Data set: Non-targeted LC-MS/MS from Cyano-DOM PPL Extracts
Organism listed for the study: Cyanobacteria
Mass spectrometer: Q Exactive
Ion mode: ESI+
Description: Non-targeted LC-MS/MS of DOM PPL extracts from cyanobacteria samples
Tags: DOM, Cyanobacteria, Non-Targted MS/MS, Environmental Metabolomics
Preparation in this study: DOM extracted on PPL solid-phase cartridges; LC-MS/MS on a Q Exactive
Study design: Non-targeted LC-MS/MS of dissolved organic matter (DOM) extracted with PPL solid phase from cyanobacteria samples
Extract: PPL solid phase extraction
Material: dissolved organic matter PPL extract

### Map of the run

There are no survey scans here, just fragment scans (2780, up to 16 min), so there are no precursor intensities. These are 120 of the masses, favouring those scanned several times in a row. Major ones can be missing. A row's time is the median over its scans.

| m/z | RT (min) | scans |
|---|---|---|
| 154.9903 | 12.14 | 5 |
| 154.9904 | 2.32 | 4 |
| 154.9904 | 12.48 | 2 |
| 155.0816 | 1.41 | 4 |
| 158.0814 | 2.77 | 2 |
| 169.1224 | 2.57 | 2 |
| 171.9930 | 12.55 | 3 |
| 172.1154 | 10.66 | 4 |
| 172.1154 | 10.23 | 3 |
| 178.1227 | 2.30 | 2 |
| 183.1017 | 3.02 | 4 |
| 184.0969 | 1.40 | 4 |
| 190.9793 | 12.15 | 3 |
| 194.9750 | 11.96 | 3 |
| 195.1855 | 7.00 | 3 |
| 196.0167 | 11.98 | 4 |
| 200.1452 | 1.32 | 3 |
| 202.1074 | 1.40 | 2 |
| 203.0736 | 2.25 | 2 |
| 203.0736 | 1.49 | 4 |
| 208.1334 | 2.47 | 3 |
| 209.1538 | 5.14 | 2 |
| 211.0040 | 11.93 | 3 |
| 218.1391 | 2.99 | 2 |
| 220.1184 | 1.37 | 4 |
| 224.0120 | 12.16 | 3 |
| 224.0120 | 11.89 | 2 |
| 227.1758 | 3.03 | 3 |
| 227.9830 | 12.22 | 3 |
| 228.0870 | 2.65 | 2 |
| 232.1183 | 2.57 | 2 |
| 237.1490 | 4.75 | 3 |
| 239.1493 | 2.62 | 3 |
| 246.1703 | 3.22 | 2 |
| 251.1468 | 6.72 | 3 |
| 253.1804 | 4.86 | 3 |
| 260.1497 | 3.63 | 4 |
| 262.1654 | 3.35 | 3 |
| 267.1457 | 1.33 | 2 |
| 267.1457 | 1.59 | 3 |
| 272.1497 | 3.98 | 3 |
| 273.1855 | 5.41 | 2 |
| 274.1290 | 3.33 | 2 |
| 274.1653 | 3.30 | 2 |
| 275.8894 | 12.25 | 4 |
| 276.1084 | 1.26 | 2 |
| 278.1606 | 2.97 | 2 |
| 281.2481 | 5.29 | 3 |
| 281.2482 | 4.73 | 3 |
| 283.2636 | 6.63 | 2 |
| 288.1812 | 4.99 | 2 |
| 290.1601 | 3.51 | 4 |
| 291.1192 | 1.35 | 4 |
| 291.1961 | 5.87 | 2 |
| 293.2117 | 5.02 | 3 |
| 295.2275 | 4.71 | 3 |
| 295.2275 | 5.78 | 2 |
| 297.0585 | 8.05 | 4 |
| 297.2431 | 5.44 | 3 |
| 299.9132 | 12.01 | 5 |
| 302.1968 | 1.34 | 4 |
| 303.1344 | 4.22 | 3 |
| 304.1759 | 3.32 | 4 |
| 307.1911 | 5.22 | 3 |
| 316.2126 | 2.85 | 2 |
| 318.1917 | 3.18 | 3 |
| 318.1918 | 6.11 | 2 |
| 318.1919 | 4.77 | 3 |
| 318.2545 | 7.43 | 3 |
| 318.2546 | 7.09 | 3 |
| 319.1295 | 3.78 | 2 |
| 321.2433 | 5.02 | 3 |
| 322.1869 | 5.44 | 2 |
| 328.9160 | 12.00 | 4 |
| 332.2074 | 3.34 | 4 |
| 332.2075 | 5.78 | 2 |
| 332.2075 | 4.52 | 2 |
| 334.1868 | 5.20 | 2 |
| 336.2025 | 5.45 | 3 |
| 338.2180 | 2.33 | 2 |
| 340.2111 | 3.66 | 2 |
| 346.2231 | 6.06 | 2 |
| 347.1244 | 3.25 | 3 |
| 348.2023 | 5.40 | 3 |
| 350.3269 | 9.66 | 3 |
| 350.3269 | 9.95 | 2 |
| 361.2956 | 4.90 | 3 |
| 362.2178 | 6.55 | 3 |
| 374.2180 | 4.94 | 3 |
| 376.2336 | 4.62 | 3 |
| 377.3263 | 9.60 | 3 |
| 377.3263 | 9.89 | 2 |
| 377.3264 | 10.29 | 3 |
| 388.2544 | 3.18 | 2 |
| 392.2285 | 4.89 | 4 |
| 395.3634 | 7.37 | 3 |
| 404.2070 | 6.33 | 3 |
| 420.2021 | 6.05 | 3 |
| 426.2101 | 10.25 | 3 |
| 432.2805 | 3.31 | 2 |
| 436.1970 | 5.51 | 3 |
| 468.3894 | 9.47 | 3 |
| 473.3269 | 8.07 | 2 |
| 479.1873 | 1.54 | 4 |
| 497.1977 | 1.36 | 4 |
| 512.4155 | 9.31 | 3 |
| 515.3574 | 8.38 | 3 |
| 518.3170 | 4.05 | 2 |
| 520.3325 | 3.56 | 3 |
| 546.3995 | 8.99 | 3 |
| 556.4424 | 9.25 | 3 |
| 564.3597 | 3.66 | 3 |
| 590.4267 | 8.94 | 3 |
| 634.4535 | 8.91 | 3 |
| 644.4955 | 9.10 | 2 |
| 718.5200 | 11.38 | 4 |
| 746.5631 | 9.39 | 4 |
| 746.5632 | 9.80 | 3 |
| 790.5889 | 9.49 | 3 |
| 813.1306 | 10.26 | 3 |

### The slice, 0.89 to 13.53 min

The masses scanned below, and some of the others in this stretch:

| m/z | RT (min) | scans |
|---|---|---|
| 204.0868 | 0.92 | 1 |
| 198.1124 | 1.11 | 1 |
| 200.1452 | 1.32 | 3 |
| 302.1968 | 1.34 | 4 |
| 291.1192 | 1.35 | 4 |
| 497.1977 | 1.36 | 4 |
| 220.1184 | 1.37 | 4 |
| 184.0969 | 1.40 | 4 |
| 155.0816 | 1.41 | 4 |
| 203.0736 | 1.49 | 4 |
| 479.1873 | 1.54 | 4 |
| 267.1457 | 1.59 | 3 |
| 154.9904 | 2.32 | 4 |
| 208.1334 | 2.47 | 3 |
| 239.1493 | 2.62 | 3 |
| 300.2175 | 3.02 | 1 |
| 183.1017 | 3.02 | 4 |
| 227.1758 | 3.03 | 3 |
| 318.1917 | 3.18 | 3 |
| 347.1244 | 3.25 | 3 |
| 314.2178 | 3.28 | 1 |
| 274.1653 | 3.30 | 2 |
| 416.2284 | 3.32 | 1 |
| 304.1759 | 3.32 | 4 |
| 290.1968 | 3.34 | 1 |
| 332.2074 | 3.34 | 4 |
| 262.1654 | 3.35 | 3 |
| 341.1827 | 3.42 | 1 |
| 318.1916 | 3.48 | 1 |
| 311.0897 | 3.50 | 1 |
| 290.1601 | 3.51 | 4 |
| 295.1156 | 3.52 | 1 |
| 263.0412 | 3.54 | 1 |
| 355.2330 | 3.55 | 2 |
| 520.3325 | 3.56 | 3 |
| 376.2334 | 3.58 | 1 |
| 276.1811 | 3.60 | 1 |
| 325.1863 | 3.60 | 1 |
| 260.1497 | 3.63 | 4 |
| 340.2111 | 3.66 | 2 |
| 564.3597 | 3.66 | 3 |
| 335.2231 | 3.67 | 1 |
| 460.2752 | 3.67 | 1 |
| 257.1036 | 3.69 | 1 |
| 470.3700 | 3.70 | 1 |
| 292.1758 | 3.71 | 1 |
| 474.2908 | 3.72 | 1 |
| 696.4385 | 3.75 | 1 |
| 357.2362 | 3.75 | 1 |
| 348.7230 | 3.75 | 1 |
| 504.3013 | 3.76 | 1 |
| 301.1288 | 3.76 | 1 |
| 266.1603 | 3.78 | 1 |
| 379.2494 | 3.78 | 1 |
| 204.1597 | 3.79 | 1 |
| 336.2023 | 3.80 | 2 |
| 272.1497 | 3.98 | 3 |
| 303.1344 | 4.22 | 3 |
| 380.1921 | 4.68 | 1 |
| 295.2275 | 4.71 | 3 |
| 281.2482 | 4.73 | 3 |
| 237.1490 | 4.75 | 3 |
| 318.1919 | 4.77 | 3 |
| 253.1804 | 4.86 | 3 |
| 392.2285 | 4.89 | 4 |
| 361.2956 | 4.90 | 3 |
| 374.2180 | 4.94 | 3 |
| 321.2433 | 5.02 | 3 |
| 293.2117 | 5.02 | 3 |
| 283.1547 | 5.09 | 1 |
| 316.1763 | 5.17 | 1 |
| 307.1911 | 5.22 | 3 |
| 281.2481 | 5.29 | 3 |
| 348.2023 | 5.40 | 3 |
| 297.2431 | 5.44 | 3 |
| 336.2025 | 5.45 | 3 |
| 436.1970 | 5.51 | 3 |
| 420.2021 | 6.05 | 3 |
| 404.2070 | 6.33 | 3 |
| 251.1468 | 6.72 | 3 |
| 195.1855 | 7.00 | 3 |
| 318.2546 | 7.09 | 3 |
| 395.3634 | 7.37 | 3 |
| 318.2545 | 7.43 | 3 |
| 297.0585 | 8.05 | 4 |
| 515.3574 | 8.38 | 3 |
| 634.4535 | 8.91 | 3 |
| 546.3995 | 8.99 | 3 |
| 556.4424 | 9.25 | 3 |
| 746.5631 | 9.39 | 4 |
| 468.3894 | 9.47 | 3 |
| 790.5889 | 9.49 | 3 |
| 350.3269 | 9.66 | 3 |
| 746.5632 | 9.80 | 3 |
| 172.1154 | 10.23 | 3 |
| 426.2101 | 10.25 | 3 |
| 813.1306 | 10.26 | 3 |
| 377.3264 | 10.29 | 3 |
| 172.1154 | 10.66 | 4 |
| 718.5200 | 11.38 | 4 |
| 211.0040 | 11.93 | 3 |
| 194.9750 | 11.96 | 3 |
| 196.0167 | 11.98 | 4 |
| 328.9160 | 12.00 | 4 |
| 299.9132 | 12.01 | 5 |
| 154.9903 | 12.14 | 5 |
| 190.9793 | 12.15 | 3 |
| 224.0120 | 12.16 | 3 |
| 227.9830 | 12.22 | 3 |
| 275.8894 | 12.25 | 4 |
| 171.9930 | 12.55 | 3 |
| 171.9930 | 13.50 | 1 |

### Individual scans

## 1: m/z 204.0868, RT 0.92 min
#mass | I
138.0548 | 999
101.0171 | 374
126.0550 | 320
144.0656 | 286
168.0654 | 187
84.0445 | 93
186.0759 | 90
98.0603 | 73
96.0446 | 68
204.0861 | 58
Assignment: Neutral formula C8H15NO6 ([M+H-H2O]+); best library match N-acetylglucosamine, SMILES C1(N=C(C)O)C(O)OC(CO)C(O)C1O. Alternative with the same formula: N-Acetyl-D-Mannosamine (CC(=O)NC(C=O)C(O)C(O)C(O)CO).
Peak assignments:
- 84.0445: C4H6NO+
- 96.0446: C5H6NO+
- 98.0603: C5H8NO+
- 126.0550: C6H8NO2+ (loss of C2H6O3)
- 138.0548: C7H8NO2+
- 144.0656: C6H10NO3+ (loss of C2H4O2)
- 168.0654: C8H10NO3+ (loss of 2 H2O)
- 186.0759: C8H12NO4+ (loss of H2O)
- 204.0861: C8H14NO5+ (precursor)

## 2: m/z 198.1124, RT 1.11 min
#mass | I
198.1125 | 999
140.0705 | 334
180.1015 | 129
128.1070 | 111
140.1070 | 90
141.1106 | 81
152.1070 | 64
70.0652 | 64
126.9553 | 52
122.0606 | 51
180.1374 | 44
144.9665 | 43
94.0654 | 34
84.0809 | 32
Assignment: Likely formula C10H15NO3 ([M+H]+, ion C10H16NO3+).
Peak assignments:
- 70.0652: C4H8N+
- 84.0809: C5H10N+
- 94.0654: C6H8N+
- 122.0606: C7H8NO+ (loss of C3H8O2)
- 128.1070: C7H14NO+ (loss of C3H2O2)
- 140.0705: C7H10NO2+ (loss of C3H6O)
- 140.1070: C8H14NO+ (loss of C2H2O2)
- 152.1070: C9H14NO+ (loss of CH2O2)
- 180.1015: C10H14NO2+ (loss of H2O)
- 198.1125: C10H16NO3+ (precursor)
Candidates for C10H15NO3 [M+H]+, with the chance of each:
- 1-[(Z)-4-oxopent-2-en-2-yl]pyrrolidine-2-carboxylic acid, CC(=O)C=C(C)N1CCCC1C(=O)O 10%
- other 90%

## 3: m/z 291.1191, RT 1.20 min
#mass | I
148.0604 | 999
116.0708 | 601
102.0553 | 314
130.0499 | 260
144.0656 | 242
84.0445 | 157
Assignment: Composition C11H19N2O7+; not identified further.
Peak assignments:
- 84.0445: C4H6NO+
- 102.0553: C4H8NO2+
- 116.0708: C5H10NO2+
- 130.0499: C5H8NO3+
- 144.0656: C6H10NO3+
- 148.0604: C5H10NO4+

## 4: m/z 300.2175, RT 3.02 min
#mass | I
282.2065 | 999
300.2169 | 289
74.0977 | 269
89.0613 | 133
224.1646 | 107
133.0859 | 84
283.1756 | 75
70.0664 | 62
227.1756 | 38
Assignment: Ion formula probably C16H30NO4+. The call may need more than this one scan.
Peak assignments:
- 224.1646: C13H22NO2+ (loss of C3H8O2)
- 282.2065: C16H28NO3+ (loss of H2O)
- 300.2169: C16H30NO4+ (precursor)

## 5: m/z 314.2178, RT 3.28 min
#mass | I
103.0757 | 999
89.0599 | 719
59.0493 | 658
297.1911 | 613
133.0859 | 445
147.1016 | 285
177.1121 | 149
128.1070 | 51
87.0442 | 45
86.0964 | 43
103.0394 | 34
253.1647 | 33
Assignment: [M+NH4]+ of C13H28O7, probably hexaethylene glycol monomethyl ether, COCCOCCOCCOCCOCCOCCO.
Peak assignments:
- 59.0493: C3H7O+
- 87.0442: C4H7O2+
- 89.0599: C4H9O2+
- 103.0757: C5H11O2+ from *CCOCCOC
- 133.0859: C6H13O3+
- 147.1016: C7H15O3+ from *CCOCCOCCOC
- 297.1911: C13H29O7+ (loss of NH3)
Candidates for C13H28O7 [M+NH4]+, with the chance of each:
- hexaethylene glycol monomethyl ether, COCCOCCOCCOCCOCCOCCO 78%
- other 22%

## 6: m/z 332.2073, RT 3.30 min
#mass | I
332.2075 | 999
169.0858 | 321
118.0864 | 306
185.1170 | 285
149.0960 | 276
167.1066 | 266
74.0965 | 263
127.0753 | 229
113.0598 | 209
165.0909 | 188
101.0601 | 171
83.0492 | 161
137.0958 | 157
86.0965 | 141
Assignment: Composition C16H30NO6+; not identified further. This scan alone may not settle the call.
Peak assignments:
- 83.0492: C5H7O+
- 101.0601: C5H9O2+
- 113.0598: C6H9O2+
- 127.0753: C7H11O2+
- 137.0958: C9H13O+
- 149.0960: C10H13O+
- 165.0909: C10H13O2+
- 167.1066: C10H15O2+
- 169.0858: C9H13O3+
- 185.1170: C10H17O3+
- 332.2075: C16H30NO6+ (precursor)

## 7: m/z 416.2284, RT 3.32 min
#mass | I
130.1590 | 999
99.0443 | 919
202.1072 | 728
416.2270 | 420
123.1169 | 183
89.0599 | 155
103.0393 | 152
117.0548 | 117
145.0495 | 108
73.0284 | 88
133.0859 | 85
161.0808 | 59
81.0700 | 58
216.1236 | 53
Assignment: Tentative formulas, best first: C20H34NO8+, score 0.51. Assuming C20H34NO8+: assigned product ions: 216.1236 C10H18NO4+, 202.1072 C9H16NO4+, 161.0808 C7H13O4+, 145.0495 C6H9O4+, 133.0859 C6H13O3+, 123.1169 C9H15+, 117.0548 C5H9O3+, 103.0393 C4H7O3+, 99.0443 C5H7O2+, 89.0599 C4H9O2+, 81.0700 C6H9+, 73.0284 C3H5O2+.

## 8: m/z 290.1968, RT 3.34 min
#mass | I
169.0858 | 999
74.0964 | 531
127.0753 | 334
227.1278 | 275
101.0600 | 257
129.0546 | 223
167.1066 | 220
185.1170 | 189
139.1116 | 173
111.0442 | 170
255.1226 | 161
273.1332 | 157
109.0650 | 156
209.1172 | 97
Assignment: Ion formula probably C14H28NO5+.
Peak assignments:
- 101.0600: C5H9O2+
- 109.0650: C7H9O+
- 111.0442: C6H7O2+
- 127.0753: C7H11O2+
- 129.0546: C6H9O3+
- 139.1116: C9H15O+
- 185.1170: C10H17O3+
- 209.1172: C12H17O3+
- 227.1278: C12H19O4+

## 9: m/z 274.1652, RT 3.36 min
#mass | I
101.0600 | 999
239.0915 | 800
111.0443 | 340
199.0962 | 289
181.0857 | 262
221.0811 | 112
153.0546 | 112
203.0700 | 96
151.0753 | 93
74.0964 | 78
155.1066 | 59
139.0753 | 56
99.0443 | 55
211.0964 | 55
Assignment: Ion formula probably C13H24NO5+.
Peak assignments:
- 99.0443: C5H7O2+
- 101.0600: C5H9O2+
- 111.0443: C6H7O2+
- 139.0753: C8H11O2+
- 155.1066: C9H15O2+
- 181.0857: C10H13O3+
- 199.0962: C10H15O4+ (loss of C3H9NO)
- 211.0964: C11H15O4+

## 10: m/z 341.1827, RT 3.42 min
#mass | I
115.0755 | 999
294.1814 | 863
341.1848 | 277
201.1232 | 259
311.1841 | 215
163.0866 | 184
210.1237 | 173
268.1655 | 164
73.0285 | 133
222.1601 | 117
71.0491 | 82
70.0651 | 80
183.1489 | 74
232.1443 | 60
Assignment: Tentative formulas, best first: C15H25N4O5+, score 0.21. By mass alone: 73.0285 C3H5O2+, 70.0651 C4H8N+.

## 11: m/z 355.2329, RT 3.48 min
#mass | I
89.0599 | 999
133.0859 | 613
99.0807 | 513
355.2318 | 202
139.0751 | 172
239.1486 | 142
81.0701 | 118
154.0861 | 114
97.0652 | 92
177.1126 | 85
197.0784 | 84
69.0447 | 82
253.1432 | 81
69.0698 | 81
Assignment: Ion formula probably C16H35O8+. This scan alone may not settle the call.
Peak assignments:
- 69.0698: C5H9+
- 81.0701: C6H9+
- 89.0599: C4H9O2+
- 97.0652: C6H9O+
- 99.0807: C6H11O+
- 133.0859: C6H13O3+
- 139.0751: C8H11O2+
- 177.1126: C8H17O4+
- 239.1486: C10H23O6+
- 253.1432: C14H21O4+
- 355.2318: C16H35O8+ (precursor)

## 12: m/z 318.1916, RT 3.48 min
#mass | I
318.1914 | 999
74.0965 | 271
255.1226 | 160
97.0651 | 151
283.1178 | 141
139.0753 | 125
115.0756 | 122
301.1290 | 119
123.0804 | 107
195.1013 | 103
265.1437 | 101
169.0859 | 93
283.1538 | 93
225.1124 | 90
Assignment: Composition C15H28NO6+; not identified further. This scan alone may not settle the call.
Peak assignments:
- 97.0651: C6H9O+
- 115.0756: C6H11O2+
- 123.0804: C8H11O+
- 139.0753: C8H11O2+
- 169.0859: C9H13O3+
- 225.1124: C12H17O4+
- 255.1226: C13H19O5+
- 265.1437: C15H21O4+ (loss of 2 H2O + NH3)
- 283.1538: C15H23O5+ (loss of H2O + NH3)
- 318.1914: C15H28NO6+ (precursor)

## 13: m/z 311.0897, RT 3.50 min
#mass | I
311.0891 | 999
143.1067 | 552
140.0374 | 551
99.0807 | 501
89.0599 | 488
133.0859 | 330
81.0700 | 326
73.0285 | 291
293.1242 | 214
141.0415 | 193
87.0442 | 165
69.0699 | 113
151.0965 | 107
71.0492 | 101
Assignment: Likely formula C16H16O5 ([M+Na]+, ion C16H16NaO5+). This scan alone may not settle the call.
Peak assignments:
- 69.0699: C5H9+
- 71.0492: C4H7O+
- 73.0285: C3H5O2+
- 81.0700: C6H9+
- 87.0442: C4H7O2+
- 89.0599: C4H9O2+
- 99.0807: C6H11O+
- 311.0891: C16H16NaO5+ (precursor)

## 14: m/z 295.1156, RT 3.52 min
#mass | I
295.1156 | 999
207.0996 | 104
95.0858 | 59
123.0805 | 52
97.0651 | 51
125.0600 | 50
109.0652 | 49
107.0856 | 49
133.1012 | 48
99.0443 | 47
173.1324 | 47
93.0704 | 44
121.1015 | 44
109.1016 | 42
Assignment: Ion formula probably C13H20NaO6+.
Peak assignments:
- 93.0704: C7H9+
- 95.0858: C7H11+
- 97.0651: C6H9O+
- 99.0443: C5H7O2+
- 107.0856: C8H11+
- 109.0652: C7H9O+
- 109.1016: C8H13+
- 121.1015: C9H13+
- 123.0805: C8H11O+
- 125.0600: C7H9O2+
- 133.1012: C10H13+
- 207.0996: C10H16NaO3+ (loss of C3H4O3)
- 295.1156: C13H20NaO6+ (precursor)

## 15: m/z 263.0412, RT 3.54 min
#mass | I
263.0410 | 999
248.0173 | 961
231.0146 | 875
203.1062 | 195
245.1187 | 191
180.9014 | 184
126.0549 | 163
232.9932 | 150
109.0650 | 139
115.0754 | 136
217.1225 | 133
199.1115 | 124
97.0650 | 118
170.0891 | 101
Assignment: Ion formula probably C10H15O4S2+. This scan alone may not settle the call.
Peak assignments:
- 97.0650: C6H9O+
- 109.0650: C7H9O+
- 115.0754: C6H11O2+
- 231.0146: C9H11O3S2+ (loss of CH4O)
- 232.9932: C8H9O4S2+ (loss of C2H6)
- 248.0173: C9H12O4S2+•
- 263.0410: C10H15O4S2+ (precursor)

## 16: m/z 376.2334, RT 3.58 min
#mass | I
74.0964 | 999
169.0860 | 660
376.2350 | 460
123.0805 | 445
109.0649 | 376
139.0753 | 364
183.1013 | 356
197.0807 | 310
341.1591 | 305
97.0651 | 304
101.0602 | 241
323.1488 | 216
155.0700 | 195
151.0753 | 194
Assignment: Ion formula probably C18H34NO7+.
Peak assignments:
- 97.0651: C6H9O+
- 101.0602: C5H9O2+
- 109.0649: C7H9O+
- 123.0805: C8H11O+
- 139.0753: C8H11O2+
- 151.0753: C9H11O2+
- 155.0700: C8H11O3+
- 169.0860: C9H13O3+
- 183.1013: C10H15O3+
- 197.0807: C10H13O4+
- 376.2350: C18H34NO7+ (precursor)

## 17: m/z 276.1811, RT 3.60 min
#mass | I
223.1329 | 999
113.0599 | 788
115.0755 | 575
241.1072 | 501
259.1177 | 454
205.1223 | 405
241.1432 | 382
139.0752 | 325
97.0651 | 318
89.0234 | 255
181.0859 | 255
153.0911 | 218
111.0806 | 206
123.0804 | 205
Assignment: Likely formula C13H22O5 ([M+NH4]+, ion C13H26NO5+).
Peak assignments:
- 89.0234: C3H5O3+
- 97.0651: C6H9O+
- 111.0806: C7H11O+
- 113.0599: C6H9O2+
- 115.0755: C6H11O2+
- 123.0804: C8H11O+
- 139.0752: C8H11O2+
- 181.0859: C10H13O3+
- 205.1223: C13H17O2+
- 223.1329: C13H19O3+ (loss of 2 H2O + NH3)
- 241.1432: C13H21O4+ (loss of H2O + NH3)

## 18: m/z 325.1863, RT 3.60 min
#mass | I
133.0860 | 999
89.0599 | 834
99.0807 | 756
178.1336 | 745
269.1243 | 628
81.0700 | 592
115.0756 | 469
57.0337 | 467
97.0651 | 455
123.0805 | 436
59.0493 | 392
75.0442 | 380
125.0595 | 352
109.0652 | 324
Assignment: Tentative formulas, best first: C14H29O8+, score 0.42. Neutral losses: C4H8 to 269.1243. By mass alone: 115.0756 C6H11O2+, 109.0652 C7H9O+, 99.0807 C6H11O+, 97.0651 C6H9O+, 89.0599 C4H9O2+, 81.0700 C6H9+, 75.0442 C3H7O2+, 59.0493 C3H7O+, 57.0337 C3H5O+. Often a marker: 89.0599 (polyethylene glycol unit); isomers are possible.

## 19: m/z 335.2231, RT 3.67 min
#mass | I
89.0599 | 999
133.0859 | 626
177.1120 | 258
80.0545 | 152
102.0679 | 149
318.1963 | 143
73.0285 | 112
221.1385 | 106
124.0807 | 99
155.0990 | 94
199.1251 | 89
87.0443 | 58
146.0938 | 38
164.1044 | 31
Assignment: Likely formula C20H30O4 ([M+H]+, ion C20H31O4+).
Peak assignments:
- 73.0285: C3H5O2+
- 87.0443: C4H7O2+
Candidates for C20H30O4 [M+H]+, with the chance of each:
- Prostaglandin J2, CCCCCC(O)C=CC1C(=O)C=CC1CC=CCCCC(=O)O 28%
- other 72%

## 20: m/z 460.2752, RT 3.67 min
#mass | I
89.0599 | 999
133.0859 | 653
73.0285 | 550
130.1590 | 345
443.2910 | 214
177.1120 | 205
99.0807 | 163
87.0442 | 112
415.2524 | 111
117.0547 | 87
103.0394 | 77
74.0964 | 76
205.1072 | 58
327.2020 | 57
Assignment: Ion formula probably C19H42NO11+.
Peak assignments:
- 73.0285: C3H5O2+
- 87.0442: C4H7O2+
- 89.0599: C4H9O2+
- 99.0807: C6H11O+
- 103.0394: C4H7O3+
- 117.0547: C5H9O3+
- 133.0859: C6H13O3+
- 177.1120: C8H17O4+
- 205.1072: C9H17O5+
- 327.2020: C14H31O8+
- 415.2524: C18H39O10+ (loss of CH3NO)

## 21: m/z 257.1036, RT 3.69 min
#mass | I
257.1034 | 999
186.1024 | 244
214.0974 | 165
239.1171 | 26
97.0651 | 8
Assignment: [M+H]+ of C13H12N4O2, probably Lumiflavin, Cc1cc2nc3c(O)nc(=O)nc-3n(C)c2cc1C. Class: Pteridines and derivatives.
Peak assignments:
- 186.1024: C11H12N3+ (loss of C2HNO2)
- 214.0974: C12H12N3O+ (loss of HNCO)
- 257.1034: C13H13N4O2+ (precursor)
Candidates for C13H12N4O2 [M+H]+, with the chance of each:
- Lumiflavin, Cc1cc2nc3c(O)nc(=O)nc-3n(C)c2cc1C 81%
- other 19%

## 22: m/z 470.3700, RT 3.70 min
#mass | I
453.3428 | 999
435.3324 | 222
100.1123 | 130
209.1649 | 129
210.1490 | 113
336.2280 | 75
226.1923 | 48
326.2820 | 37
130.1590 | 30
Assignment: [M+NH4]+ of C24H44N4O4; best candidate, uncertain: O=C1CCCCC(=O)NCCCCCCNC(=O)CCCCC(=O)NCCCCCCN1.
Peak assignments:
- 100.1123: C6H14N+
- 209.1649: C12H21N2O+
- 210.1490: C12H20NO2+
- 226.1923: C12H24N3O+
- 435.3324: C24H43N4O3+ (loss of H2O + NH3)
- 453.3428: C24H45N4O4+ (loss of NH3)
Candidates for C24H44N4O4 [M+NH4]+, with the chance of each:
- O=C1CCCCC(=O)NCCCCCCNC(=O)CCCCC(=O)NCCCCCCN1 66%
- other 34%

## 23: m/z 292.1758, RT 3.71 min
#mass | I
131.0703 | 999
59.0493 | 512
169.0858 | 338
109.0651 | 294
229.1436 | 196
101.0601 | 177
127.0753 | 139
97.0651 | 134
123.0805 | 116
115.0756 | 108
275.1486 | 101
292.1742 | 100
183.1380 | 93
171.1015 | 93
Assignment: Likely formula C13H22O6 ([M+NH4]+, ion C13H26NO6+).
Peak assignments:
- 59.0493: C3H7O+
- 97.0651: C6H9O+
- 101.0601: C5H9O2+
- 109.0651: C7H9O+
- 115.0756: C6H11O2+
- 123.0805: C8H11O+
- 127.0753: C7H11O2+
- 131.0703: C6H11O3+
- 171.1015: C9H15O3+
- 183.1380: C11H19O2+
- 229.1436: C12H21O4+ (loss of CH5NO2)
- 275.1486: C13H23O6+ (loss of NH3)
- 292.1742: C13H26NO6+ (precursor)

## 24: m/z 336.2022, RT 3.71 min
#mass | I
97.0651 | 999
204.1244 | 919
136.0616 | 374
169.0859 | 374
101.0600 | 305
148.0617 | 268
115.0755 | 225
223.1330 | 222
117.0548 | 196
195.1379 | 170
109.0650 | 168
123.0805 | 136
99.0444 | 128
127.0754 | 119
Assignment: Ion formula probably C15H30NO7+.
Peak assignments:
- 97.0651: C6H9O+
- 99.0444: C5H7O2+
- 101.0600: C5H9O2+
- 109.0650: C7H9O+
- 115.0755: C6H11O2+
- 117.0548: C5H9O3+
- 123.0805: C8H11O+
- 127.0754: C7H11O2+
- 169.0859: C9H13O3+
- 195.1379: C12H19O2+
- 204.1244: C9H18NO4+
- 223.1330: C13H19O3+

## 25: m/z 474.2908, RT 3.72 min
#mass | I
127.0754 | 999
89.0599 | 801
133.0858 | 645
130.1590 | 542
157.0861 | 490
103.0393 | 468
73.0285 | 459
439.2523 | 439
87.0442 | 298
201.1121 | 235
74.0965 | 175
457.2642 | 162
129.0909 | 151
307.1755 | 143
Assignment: Ion formula probably C20H44NO11+. This scan alone may not settle the call.
Peak assignments:
- 73.0285: C3H5O2+
- 87.0442: C4H7O2+
- 89.0599: C4H9O2+
- 103.0393: C4H7O3+
- 127.0754: C7H11O2+
- 129.0909: C7H13O2+
- 133.0858: C6H13O3+
- 157.0861: C8H13O3+
- 201.1121: C10H17O4+
- 439.2523: C20H39O10+ (loss of H2O + NH3)
- 457.2642: C20H41O11+ (loss of NH3)

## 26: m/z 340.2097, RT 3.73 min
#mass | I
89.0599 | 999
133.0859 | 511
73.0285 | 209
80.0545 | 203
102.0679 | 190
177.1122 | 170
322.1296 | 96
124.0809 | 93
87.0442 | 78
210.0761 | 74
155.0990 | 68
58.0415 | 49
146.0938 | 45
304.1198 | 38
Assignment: By mass alone: 89.0599 C4H9O2+, 87.0442 C4H7O2+, 73.0285 C3H5O2+. Often a marker: 89.0599 (polyethylene glycol unit); isomers are possible.

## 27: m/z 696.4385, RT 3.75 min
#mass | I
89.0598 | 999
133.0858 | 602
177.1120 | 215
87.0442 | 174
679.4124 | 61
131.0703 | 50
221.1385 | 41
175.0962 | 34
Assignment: [M+NH4]+ of C30H62O16, probably HO-PEG15-OH, OCCOCCOCCOCCOCCOCCOCCOCCOCCOCCOCCOCCOCCOCCOCCO.
Peak assignments:
- 87.0442: C4H7O2+
- 89.0598: C4H9O2+ from *CCOCCO
- 131.0703: C6H11O3+
- 133.0858: C6H13O3+ from *CCOCCOCCO
- 177.1120: C8H17O4+ from *CCOCCOCCOCCO
- 221.1385: C10H21O5+ from *CCOCCOCCOCCOCCO
- 679.4124: C30H63O16+ (loss of NH3)
Candidates for C30H62O16 [M+NH4]+, with the chance of each:
- HO-PEG15-OH, OCCOCCOCCOCCOCCOCCOCCOCCOCCOCCOCCOCCOCCOCCOCCO 89%
- other 11%

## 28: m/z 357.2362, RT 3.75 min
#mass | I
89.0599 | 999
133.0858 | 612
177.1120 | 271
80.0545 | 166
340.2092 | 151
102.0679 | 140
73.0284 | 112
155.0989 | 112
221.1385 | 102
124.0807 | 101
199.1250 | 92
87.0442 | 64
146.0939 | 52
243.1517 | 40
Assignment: Neutral losses: NH3 to 340.2092. By mass alone: 89.0599 C4H9O2+, 87.0442 C4H7O2+, 73.0284 C3H5O2+. Often a marker: 89.0599 (polyethylene glycol unit); isomers are possible.

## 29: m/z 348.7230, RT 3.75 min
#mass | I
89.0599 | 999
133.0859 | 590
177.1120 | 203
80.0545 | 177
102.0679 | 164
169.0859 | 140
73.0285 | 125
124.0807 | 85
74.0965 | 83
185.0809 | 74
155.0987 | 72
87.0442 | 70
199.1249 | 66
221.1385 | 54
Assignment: By mass alone: 89.0599 C4H9O2+, 87.0442 C4H7O2+, 74.0965 C4H12N+, 73.0285 C3H5O2+. Often a marker: 89.0599 (polyethylene glycol unit); isomers are possible.

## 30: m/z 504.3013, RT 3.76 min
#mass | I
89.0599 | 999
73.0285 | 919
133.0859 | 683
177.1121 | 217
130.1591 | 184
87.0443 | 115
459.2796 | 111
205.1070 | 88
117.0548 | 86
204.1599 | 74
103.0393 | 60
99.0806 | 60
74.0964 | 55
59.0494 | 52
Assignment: Ion formula probably C21H46NO12+.
Peak assignments:
- 59.0494: C3H7O+
- 73.0285: C3H5O2+
- 87.0443: C4H7O2+
- 89.0599: C4H9O2+
- 99.0806: C6H11O+
- 103.0393: C4H7O3+
- 117.0548: C5H9O3+
- 133.0859: C6H13O3+
- 177.1121: C8H17O4+
- 204.1599: C10H22NO3+
- 205.1070: C9H17O5+
- 459.2796: C20H43O11+ (loss of CH3NO)
Candidates for C21H42O12 [M+NH4]+, with the chance of each:
- O=C(O)CCOCCOCCOCCOCCOCCOCCOCCOCCOCCO 14%
- O=COCCOCCOCCOCCOCCOCCOCCOCCOCCOCCO (in silico) 9%
- COC(=O)COCCOCCOCCOCCOCCOCCOCCOCCOCCO 4%
- other 73%

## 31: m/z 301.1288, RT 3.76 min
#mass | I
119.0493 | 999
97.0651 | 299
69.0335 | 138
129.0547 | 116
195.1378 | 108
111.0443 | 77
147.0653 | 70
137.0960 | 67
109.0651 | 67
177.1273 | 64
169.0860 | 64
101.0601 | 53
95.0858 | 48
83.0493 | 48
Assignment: [M+H]+ of C14H20O7; a weak lead is Cc1ccc(C(=O)OCC(O)C(O)C(O)C(O)CO)cc1 or something close to it.
Peak assignments:
- 69.0335: C4H5O+
- 83.0493: C5H7O+
- 95.0858: C7H11+
- 97.0651: C6H9O+
- 101.0601: C5H9O2+
- 109.0651: C7H9O+
- 111.0443: C6H7O2+
- 119.0493: C8H7O+
- 129.0547: C6H9O3+
- 137.0960: C9H13O+
- 147.0653: C6H11O4+
- 169.0860: C9H13O3+
- 177.1273: C12H17O+
- 195.1378: C12H19O2+
Candidates for C14H20O7 [M+H]+, with the chance of each:
- Cc1ccc(C(=O)OCC(O)C(O)C(O)C(O)CO)cc1 24%
- Cc1ccccc1C(=O)OCC(O)C(O)C(O)C(O)CO 8%
- other 68%

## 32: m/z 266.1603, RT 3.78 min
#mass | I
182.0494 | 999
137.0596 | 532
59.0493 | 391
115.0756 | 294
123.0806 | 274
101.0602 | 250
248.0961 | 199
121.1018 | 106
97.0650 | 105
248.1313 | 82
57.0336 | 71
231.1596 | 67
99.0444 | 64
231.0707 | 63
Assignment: Likely formula C11H20O6 ([M+NH4]+, ion C11H24NO6+).
Peak assignments:
- 57.0336: C3H5O+
- 59.0493: C3H7O+
- 97.0650: C6H9O+
- 99.0444: C5H7O2+
- 101.0602: C5H9O2+
- 115.0756: C6H11O2+
- 121.1018: C9H13+
- 123.0806: C8H11O+
- 137.0596: C8H9O2+

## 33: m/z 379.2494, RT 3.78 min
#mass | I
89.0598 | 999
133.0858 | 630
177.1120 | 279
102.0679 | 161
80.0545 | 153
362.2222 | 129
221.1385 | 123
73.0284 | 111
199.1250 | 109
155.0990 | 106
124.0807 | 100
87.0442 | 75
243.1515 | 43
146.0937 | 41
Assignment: Ion formula probably C22H35O5+.
Peak assignments:
- 73.0284: C3H5O2+
- 87.0442: C4H7O2+

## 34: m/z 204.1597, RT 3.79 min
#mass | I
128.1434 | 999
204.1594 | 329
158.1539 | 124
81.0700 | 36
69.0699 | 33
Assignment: [M+H]+ of C10H21NO3; best candidate, uncertain: 3-amino-2-hydroxydecanoic acid, CCCCCCCC(N)C(O)C(=O)O.
Peak assignments:
- 128.1434: C8H18N+ (loss of C2H4O3)
- 158.1539: C9H20NO+ (loss of CH2O2)
- 204.1594: C10H22NO3+ (precursor)
Candidates for C10H21NO3 [M+H]+, with the chance of each:
- 3-amino-2-hydroxydecanoic acid, CCCCCCCC(N)C(O)C(=O)O 64%
- other 36%

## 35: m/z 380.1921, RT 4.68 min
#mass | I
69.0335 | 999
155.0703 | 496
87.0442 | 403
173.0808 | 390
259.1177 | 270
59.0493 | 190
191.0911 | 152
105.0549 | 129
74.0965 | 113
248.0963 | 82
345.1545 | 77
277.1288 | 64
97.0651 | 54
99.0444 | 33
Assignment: [M+NH4]+ of C16H26O9; best candidate, uncertain: CC(O)CC(=O)OC(C)CC(=O)OC(C)CC(=O)OC(C)CC(=O)O.
Peak assignments:
- 59.0493: C3H7O+
- 69.0335: C4H5O+
- 87.0442: C4H7O2+
- 97.0651: C6H9O+
- 105.0549: C4H9O3+
- 155.0703: C8H11O3+
- 173.0808: C8H13O4+
- 191.0911: C8H15O5+
- 259.1177: C12H19O6+
- 277.1288: C12H21O7+
- 345.1545: C16H25O8+ (loss of H2O + NH3)
Candidates for C16H26O9 [M+NH4]+, with the chance of each:
- CC(O)CC(=O)OC(C)CC(=O)OC(C)CC(=O)OC(C)CC(=O)O 57%
- CCC(O)C(=O)OC(CC)C(=O)OC(CC)C(=O)OC(CC)C(=O)O 5%
- other 38%

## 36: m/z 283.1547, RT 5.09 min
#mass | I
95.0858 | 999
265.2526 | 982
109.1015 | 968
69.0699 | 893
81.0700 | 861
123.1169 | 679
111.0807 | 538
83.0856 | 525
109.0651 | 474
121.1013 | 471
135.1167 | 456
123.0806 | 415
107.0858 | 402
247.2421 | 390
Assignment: Likely formula C15H22O5 ([M+H]+, ion C15H23O5+).
Peak assignments:
- 69.0699: C5H9+
- 81.0700: C6H9+
- 83.0856: C6H11+
- 95.0858: C7H11+
- 107.0858: C8H11+
- 109.0651: C7H9O+
- 109.1015: C8H13+
- 111.0807: C7H11O+
- 121.1013: C9H13+
- 123.0806: C8H11O+
- 123.1169: C9H15+
- 135.1167: C10H15+

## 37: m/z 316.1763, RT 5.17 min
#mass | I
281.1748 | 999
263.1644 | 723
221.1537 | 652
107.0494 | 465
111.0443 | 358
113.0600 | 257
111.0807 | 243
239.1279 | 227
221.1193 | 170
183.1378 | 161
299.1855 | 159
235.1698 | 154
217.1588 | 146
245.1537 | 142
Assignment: Ion formula probably C15H26NO6+.
Peak assignments:
- 107.0494: C7H7O+
- 111.0443: C6H7O2+
- 111.0807: C7H11O+
- 113.0600: C6H9O2+
- 183.1378: C11H19O2+
- 221.1537: C14H21O2+ (loss of CH5NO4)
- 239.1279: C13H19O4+ (loss of C2H7NO2)

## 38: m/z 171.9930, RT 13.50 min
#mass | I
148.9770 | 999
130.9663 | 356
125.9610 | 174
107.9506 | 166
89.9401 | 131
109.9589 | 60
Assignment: Reads as inorganic or metal-containing ion.

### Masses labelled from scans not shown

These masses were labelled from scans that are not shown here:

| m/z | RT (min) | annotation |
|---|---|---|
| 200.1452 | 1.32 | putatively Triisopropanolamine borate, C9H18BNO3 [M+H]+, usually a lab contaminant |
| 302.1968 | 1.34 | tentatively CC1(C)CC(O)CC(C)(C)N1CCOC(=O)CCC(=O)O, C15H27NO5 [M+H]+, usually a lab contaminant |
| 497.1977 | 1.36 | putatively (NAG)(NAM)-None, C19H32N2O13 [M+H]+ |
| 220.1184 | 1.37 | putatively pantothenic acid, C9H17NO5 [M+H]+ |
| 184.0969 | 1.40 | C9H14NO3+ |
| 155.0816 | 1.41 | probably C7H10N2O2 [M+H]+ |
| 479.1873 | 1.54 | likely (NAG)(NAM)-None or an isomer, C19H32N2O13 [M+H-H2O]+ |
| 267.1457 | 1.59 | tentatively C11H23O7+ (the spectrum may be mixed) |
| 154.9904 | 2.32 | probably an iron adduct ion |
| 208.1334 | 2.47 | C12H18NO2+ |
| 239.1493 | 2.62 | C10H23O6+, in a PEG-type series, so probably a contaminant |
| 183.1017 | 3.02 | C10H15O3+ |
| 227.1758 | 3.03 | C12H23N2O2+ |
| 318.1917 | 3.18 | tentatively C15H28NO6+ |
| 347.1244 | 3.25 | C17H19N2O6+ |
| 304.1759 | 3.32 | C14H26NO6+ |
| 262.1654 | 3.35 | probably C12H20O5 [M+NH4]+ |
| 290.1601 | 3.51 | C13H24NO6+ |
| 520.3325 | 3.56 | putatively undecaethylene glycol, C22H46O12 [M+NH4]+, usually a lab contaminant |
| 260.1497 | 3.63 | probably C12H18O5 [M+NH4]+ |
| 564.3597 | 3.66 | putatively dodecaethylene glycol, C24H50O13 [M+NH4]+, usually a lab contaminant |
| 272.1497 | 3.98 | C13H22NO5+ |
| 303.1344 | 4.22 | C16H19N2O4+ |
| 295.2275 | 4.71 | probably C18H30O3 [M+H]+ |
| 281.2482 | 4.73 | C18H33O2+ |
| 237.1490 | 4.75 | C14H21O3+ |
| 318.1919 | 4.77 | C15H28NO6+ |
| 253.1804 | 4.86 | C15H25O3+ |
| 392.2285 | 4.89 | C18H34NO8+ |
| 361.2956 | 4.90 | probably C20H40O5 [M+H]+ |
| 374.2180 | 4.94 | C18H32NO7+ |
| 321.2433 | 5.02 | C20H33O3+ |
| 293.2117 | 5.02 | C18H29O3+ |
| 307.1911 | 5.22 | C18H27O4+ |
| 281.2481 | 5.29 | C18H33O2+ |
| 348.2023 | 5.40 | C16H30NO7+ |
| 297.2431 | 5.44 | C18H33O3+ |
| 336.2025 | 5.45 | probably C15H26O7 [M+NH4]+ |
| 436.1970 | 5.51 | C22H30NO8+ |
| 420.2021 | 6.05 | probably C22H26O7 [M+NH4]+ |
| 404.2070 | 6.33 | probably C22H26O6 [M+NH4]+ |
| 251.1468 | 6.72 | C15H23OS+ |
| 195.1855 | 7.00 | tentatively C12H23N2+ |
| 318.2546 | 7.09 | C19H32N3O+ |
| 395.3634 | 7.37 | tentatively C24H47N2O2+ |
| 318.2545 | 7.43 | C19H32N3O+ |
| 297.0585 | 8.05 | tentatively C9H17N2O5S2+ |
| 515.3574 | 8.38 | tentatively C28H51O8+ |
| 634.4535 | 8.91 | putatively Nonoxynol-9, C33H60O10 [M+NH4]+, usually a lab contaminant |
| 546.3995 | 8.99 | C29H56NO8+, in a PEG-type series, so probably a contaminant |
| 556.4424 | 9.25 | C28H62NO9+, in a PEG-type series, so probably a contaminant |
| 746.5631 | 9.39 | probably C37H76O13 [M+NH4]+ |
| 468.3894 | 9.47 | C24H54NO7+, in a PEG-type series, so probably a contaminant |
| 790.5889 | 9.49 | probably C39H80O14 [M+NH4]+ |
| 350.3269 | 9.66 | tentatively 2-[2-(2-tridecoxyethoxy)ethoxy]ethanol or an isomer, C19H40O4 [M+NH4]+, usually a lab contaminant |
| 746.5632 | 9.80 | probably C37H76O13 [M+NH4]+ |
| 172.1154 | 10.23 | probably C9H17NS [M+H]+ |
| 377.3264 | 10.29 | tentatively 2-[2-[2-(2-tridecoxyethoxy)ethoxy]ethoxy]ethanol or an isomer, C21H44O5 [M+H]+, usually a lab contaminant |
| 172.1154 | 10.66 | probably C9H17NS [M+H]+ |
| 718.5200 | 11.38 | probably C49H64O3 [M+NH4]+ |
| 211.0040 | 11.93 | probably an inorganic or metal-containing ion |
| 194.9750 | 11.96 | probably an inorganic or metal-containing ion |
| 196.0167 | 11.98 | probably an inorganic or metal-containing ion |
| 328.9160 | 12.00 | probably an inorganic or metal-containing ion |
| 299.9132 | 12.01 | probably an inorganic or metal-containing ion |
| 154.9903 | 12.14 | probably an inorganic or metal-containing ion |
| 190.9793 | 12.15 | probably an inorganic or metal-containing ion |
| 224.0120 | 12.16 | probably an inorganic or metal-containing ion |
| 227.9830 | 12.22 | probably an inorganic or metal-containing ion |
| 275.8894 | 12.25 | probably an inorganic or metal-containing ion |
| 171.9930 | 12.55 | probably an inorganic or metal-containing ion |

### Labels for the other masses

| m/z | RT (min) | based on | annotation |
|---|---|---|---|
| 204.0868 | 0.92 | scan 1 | putatively N-acetylglucosamine or an isomer, C8H15NO6 [M+H-H2O]+ |
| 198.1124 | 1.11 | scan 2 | probably C10H15NO3 [M+H]+ |
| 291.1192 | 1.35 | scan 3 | C11H19N2O7+ |
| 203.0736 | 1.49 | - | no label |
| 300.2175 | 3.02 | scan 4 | tentatively C16H30NO4+ |
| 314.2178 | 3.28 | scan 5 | likely hexaethylene glycol monomethyl ether, C13H28O7 [M+NH4]+, usually a lab contaminant |
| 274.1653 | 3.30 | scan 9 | tentatively C13H24NO5+ |
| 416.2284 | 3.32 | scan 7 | no label |
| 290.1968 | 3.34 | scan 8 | tentatively C14H28NO5+ |
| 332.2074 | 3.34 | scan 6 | probably C16H30NO6+ |
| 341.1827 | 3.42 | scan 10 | no label |
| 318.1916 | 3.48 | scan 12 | probably C15H28NO6+ |
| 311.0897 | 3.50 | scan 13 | probably C16H16O5 [M+Na]+ |
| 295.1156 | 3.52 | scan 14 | tentatively C13H20NaO6+ |
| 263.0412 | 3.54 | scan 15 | tentatively C10H15O4S2+ |
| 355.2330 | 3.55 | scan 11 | tentatively C16H35O8+, in a PEG-type series, so probably a contaminant |
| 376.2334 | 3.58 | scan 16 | tentatively C18H34NO7+ |
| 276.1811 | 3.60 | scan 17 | probably C13H22O5 [M+NH4]+ |
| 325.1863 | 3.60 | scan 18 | no label |
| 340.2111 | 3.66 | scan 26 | no label |
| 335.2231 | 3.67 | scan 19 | probably C20H30O4 [M+H]+, in a PEG-type series, so probably a contaminant |
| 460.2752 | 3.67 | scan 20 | tentatively C19H42NO11+ |
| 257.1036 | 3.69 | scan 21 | likely Lumiflavin, C13H12N4O2 [M+H]+ |
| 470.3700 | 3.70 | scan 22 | tentatively O=C1CCCCC(=O)NCCCCCCNC(=O)CCCCC(=O)NCCCCCCN1, C24H44N4O4 [M+NH4]+, usually a lab contaminant |
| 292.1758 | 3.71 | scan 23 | probably C13H22O6 [M+NH4]+ |
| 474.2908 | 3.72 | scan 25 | tentatively C20H44NO11+, in a PEG-type series, so probably a contaminant |
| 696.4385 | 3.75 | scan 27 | likely HO-PEG15-OH, C30H62O16 [M+NH4]+, usually a lab contaminant |
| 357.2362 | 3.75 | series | probably a PEG-type polymer or detergent, one of a series with steps of C2H4O |
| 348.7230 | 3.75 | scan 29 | no label |
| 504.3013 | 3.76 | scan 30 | tentatively C21H46NO12+ |
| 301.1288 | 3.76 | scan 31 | tentatively Cc1ccc(C(=O)OCC(O)C(O)C(O)C(O)CO)cc1 or an isomer, C14H20O7 [M+H]+ |
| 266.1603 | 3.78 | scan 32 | probably C11H20O6 [M+NH4]+ |
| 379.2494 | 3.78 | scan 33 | tentatively C22H35O5+, in a PEG-type series, so probably a contaminant |
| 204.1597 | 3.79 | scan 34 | tentatively 3-amino-2-hydroxydecanoic acid, C10H21NO3 [M+H]+ |
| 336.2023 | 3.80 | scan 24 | tentatively C15H30NO7+ |
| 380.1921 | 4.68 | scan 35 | tentatively CC(O)CC(=O)OC(C)CC(=O)OC(C)CC(=O)OC(C)CC(=O)O, C16H26O9 [M+NH4]+ |
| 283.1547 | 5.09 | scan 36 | probably C15H22O5 [M+H]+ |
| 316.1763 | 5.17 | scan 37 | tentatively C15H26NO6+ |
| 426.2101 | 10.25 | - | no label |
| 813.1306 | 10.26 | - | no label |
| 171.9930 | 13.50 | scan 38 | probably an inorganic or metal-containing ion |